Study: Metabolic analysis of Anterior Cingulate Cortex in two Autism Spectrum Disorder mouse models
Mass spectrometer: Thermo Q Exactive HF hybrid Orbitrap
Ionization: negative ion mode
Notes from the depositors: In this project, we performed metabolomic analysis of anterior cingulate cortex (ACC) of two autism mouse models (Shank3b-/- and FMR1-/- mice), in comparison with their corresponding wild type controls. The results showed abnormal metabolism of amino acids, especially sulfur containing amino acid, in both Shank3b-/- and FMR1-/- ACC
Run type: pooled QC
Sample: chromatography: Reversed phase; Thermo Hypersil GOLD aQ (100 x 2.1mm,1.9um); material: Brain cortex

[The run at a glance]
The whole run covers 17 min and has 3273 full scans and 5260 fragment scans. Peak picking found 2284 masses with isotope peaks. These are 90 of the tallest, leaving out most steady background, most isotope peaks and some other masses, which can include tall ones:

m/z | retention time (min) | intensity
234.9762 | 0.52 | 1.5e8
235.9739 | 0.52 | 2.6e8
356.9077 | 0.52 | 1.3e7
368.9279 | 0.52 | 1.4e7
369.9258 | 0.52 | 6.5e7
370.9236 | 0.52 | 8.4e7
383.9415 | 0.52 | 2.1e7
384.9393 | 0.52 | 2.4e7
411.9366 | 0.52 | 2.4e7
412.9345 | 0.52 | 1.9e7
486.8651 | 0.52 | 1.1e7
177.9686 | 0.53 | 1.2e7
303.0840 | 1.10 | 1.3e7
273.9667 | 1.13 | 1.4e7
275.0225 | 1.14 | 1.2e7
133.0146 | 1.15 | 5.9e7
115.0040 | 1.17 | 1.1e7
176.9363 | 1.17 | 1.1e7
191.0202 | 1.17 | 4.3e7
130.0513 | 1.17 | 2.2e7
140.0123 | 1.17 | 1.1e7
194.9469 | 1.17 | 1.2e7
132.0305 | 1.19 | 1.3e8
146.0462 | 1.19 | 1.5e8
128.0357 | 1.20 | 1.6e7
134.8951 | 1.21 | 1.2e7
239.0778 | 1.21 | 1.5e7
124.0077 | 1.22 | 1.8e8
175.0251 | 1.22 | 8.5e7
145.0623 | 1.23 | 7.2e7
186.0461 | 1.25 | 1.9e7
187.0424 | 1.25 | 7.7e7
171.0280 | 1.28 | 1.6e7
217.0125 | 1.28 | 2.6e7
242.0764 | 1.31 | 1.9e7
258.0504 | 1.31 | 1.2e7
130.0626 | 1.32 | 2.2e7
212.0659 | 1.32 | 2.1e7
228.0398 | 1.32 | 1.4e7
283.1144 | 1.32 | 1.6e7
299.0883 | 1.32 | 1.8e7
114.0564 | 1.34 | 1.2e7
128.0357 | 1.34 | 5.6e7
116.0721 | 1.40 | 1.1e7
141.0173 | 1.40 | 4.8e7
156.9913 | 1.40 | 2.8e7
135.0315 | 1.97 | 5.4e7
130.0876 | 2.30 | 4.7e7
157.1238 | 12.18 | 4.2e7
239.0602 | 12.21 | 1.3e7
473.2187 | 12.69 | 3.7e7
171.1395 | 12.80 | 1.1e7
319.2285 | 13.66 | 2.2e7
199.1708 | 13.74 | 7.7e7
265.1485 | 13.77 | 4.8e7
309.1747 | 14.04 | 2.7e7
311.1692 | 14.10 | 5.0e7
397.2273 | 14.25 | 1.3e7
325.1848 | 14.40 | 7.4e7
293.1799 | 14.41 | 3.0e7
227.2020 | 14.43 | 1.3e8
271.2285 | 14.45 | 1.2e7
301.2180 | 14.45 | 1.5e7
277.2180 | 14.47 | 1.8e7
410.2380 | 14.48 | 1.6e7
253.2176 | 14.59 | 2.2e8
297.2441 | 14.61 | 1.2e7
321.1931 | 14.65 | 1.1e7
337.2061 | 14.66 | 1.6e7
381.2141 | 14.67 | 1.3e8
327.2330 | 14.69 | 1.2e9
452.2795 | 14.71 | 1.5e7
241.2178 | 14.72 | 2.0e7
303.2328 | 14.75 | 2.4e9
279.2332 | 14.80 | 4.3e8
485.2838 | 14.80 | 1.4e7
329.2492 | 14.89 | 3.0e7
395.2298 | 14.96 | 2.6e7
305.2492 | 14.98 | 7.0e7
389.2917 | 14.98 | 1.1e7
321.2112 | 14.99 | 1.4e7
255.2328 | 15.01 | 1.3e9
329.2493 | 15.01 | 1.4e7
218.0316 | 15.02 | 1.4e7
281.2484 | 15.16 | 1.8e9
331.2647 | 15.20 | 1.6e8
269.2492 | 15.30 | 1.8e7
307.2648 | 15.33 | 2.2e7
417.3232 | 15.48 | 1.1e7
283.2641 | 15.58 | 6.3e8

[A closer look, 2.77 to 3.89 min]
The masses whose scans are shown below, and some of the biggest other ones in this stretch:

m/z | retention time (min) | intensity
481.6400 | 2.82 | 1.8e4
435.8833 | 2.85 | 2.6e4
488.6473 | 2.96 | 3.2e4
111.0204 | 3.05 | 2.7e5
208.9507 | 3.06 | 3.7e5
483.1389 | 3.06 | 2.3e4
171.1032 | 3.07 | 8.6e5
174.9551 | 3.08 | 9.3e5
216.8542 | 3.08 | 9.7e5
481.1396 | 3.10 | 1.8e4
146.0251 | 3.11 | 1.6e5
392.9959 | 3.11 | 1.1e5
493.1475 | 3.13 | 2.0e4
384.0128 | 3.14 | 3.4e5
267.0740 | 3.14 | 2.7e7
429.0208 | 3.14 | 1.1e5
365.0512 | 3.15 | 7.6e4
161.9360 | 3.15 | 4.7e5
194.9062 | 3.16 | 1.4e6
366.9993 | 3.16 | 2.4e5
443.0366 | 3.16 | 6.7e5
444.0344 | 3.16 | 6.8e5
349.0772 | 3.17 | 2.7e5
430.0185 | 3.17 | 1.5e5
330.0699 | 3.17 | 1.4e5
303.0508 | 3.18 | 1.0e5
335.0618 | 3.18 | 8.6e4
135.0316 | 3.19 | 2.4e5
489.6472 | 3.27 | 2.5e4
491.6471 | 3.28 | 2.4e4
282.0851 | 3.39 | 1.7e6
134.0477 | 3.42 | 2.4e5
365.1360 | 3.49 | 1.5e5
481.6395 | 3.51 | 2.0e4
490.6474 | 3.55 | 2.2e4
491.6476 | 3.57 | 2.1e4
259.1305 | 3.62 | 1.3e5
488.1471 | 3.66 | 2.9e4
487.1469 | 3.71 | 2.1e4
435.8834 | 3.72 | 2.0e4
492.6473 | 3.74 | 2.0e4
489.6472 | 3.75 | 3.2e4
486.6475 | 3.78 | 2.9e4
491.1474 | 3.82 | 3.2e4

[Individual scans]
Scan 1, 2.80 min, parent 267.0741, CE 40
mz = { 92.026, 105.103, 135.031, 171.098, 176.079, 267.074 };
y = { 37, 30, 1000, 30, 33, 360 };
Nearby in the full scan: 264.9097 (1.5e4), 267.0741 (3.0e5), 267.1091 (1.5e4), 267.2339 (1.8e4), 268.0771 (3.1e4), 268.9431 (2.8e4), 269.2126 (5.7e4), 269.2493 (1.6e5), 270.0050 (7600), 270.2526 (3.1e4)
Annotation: Tentatively Inosine, O=c1nc[nH]c2c1ncn2C1OC(CO)C(O)C1O or a related isomer (C10H12N4O5, [M-H]-).
Peak formulas, by exact mass: m/z 135.031 C5H3N4O-; m/z 267.074 C10H11N4O5- precursor

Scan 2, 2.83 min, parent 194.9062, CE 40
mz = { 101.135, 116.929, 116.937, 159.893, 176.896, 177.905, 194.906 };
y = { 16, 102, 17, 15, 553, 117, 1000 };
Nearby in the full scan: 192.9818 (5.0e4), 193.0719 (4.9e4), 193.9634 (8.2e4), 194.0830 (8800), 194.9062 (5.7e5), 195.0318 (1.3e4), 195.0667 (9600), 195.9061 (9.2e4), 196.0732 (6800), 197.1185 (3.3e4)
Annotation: Reads as inorganic or metal-containing ion.

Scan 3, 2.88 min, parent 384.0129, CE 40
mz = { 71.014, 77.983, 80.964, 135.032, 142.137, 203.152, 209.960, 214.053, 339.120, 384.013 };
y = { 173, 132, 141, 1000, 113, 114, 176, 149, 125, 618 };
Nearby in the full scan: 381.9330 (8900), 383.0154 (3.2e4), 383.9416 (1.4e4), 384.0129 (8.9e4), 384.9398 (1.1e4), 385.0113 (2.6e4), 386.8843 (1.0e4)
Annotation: No confident match or formula.

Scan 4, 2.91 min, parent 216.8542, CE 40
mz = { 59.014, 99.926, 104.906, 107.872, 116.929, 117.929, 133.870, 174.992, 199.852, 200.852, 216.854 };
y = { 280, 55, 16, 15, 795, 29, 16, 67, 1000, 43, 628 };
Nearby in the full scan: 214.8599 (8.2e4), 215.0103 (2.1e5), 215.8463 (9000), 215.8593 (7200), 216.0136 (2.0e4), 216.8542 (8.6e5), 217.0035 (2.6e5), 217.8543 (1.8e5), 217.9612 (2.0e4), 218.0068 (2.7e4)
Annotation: Reads as inorganic or metal-containing ion.

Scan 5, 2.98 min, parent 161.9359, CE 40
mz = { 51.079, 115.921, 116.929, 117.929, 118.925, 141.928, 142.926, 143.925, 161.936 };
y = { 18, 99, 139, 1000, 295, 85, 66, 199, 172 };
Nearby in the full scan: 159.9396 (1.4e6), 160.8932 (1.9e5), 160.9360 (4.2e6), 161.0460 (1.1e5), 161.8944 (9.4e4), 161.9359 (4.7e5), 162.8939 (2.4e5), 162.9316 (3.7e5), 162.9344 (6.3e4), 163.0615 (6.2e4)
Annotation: Reads as inorganic or metal-containing ion.

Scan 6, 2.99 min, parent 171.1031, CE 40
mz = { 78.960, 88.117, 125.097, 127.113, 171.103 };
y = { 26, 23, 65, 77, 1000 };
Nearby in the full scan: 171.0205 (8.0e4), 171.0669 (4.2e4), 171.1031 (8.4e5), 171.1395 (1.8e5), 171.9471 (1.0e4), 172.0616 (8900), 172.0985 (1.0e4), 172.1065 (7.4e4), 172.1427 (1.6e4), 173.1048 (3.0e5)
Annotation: Ion formula C9H15O3-; adduct and structure open.
Peak formulas, by exact mass: m/z 125.097 C8H13O- loss of CH2O2; m/z 127.113 C8H15O- loss of CO2; m/z 171.103 C9H15O3- precursor

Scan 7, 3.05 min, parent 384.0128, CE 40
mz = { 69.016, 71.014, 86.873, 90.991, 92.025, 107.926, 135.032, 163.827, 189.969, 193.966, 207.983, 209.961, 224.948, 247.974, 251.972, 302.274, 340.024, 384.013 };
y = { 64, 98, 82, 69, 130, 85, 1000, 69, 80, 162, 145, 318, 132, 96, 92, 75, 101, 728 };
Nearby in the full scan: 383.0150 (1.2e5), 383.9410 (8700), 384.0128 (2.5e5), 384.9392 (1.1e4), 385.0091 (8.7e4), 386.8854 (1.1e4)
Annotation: No annotation.

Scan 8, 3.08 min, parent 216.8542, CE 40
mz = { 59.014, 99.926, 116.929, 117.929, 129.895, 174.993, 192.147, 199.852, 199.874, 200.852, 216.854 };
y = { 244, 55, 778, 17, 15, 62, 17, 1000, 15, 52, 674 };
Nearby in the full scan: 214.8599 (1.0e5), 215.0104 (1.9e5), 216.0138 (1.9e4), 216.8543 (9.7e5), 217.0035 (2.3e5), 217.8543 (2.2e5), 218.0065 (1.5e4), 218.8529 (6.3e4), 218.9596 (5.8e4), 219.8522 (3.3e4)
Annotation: Reads as inorganic or metal-containing ion.

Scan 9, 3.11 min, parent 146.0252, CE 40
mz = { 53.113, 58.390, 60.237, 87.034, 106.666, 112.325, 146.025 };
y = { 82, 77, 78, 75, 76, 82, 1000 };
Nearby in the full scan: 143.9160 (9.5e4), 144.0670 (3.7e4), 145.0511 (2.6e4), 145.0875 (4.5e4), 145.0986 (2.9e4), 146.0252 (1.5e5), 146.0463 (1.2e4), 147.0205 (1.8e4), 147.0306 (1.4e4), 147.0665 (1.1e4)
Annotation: Ion formula C8H4NO2-; adduct and structure open. This scan alone may not settle the call.

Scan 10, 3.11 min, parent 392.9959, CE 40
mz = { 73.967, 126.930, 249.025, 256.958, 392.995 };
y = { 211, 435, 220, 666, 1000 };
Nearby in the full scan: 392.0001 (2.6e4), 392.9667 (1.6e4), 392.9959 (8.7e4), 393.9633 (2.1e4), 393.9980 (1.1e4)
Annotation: Reads as inorganic or metal-containing ion.

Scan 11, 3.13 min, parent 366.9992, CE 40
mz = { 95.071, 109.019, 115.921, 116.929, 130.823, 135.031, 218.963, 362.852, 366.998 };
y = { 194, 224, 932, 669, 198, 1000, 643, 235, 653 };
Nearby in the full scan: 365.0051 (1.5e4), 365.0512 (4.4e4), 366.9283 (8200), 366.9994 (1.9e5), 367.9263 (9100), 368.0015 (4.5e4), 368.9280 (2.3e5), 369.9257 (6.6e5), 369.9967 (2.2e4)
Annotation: Reads as inorganic or metal-containing ion.

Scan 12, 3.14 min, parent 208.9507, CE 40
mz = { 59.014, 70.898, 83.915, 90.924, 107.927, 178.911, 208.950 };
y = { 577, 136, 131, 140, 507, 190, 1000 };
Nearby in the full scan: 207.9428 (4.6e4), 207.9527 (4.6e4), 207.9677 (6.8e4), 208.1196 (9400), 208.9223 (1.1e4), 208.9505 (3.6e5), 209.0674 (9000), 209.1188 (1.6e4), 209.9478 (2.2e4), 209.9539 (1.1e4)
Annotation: Reads as inorganic or metal-containing ion.

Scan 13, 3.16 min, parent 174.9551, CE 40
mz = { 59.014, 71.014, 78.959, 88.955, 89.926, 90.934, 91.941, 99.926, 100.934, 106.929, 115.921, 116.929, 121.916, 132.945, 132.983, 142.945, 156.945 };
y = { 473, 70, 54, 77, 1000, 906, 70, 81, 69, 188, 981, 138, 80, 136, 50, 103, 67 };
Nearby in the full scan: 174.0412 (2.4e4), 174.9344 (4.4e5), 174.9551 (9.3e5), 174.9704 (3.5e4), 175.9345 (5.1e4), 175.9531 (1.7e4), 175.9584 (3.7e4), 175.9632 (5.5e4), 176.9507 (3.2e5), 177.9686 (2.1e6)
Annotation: Reads as inorganic or metal-containing ion.

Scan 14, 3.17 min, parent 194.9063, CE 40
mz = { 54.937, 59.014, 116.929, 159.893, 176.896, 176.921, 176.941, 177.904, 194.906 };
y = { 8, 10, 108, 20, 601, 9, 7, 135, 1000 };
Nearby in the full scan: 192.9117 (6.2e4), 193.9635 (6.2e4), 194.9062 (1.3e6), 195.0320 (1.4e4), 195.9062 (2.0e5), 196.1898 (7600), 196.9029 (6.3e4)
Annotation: Reads as inorganic or metal-containing ion.

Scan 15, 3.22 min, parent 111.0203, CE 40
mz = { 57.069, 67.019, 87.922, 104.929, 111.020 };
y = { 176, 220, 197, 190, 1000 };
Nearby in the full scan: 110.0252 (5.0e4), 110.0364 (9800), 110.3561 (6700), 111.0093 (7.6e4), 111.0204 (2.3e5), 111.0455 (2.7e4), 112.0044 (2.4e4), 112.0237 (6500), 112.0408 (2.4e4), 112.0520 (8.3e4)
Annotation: Ion C4H3N2O2-, likely [M-H]- of C4H4N2O2; structure open.

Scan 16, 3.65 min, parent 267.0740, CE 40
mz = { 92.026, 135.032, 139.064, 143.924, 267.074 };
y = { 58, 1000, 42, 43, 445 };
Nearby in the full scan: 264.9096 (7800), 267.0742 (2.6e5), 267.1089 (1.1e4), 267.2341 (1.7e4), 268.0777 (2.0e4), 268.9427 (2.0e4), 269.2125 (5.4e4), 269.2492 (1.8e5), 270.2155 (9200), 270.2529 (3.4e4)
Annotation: Ion formula C10H11N4O5-; adduct and structure open.
Peak formulas, by exact mass: m/z 92.026 C4H2N3-; m/z 135.032 C5H3N4O-; m/z 267.074 C10H11N4O5- precursor

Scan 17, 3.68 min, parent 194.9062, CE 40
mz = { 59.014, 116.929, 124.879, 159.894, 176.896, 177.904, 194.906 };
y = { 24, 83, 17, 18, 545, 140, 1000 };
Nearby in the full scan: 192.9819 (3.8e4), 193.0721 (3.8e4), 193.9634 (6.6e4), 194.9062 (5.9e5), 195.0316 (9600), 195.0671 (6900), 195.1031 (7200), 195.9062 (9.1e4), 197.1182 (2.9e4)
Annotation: Reads as inorganic or metal-containing ion.

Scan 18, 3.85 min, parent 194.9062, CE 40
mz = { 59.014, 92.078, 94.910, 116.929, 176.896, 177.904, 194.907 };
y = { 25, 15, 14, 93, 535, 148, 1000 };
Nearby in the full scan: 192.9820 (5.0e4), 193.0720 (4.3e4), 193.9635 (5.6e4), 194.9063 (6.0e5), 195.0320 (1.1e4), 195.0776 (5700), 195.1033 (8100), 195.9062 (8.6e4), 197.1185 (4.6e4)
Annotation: Reads as inorganic or metal-containing ion.

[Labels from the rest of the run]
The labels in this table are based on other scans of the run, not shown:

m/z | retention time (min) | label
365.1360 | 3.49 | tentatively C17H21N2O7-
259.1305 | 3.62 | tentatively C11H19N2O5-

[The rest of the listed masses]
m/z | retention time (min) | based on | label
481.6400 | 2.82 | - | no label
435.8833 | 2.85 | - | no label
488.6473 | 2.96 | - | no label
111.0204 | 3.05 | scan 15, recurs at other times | probably C4H4N2O2 [M-H]- (perhaps background, or a peak's tail)
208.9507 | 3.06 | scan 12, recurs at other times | probably an inorganic or metal-containing ion (perhaps background, or a peak's tail)
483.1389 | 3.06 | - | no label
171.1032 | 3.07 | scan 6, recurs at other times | C9H15O3- (perhaps background, or a peak's tail)
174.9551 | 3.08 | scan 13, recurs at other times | probably an inorganic or metal-containing ion (perhaps background, or a peak's tail)
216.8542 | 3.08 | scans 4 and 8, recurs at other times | probably an inorganic or metal-containing ion (perhaps background, or a peak's tail)
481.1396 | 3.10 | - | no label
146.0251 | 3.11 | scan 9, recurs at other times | probably C8H4NO2- (perhaps background, or a peak's tail)
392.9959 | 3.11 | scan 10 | probably an inorganic or metal-containing ion
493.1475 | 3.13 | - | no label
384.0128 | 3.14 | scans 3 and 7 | no label
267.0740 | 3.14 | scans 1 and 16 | tentatively Inosine or an isomer, C10H12N4O5 [M-H]-
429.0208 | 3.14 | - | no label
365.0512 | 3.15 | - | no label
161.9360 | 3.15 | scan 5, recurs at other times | probably an inorganic or metal-containing ion (perhaps background, or a peak's tail)
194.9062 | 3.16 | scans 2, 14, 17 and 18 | probably an inorganic or metal-containing ion
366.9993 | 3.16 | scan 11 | probably an inorganic or metal-containing ion
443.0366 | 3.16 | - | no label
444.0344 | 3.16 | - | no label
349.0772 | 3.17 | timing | probably [M-H+CH3COONa]- of the molecule that gives 267.0740 (tentatively Inosine or an isomer)
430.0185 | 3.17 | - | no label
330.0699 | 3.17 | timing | probably [M+NO3]- of the molecule that gives 267.0740 (tentatively Inosine or an isomer)
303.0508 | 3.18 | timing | probably [M+Cl]- of the molecule that gives 267.0740 (tentatively Inosine or an isomer)
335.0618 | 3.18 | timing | probably [M-H+HCOONa]- of the molecule that gives 267.0740 (tentatively Inosine or an isomer)
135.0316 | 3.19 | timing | probably an in-source fragment of the molecule that gives 267.0740 (tentatively Inosine or an isomer)
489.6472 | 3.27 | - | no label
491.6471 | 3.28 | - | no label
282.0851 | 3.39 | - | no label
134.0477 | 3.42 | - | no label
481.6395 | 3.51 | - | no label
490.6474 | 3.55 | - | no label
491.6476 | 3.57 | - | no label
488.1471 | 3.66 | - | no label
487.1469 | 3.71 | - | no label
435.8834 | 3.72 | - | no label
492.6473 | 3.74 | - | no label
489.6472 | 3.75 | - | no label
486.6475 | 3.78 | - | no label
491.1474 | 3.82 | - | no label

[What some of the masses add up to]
- At 3.14 min, 6 masses probably come from one molecule, tentatively Inosine or an isomer (C10H12N4O5): 267.0740 [M-H]-, 303.0508 [M+Cl]-, 330.0699 [M+NO3]-, 335.0618 [M-H+HCOONa]-, 349.0772 [M-H+CH3COONa]- and 135.0316 fragment.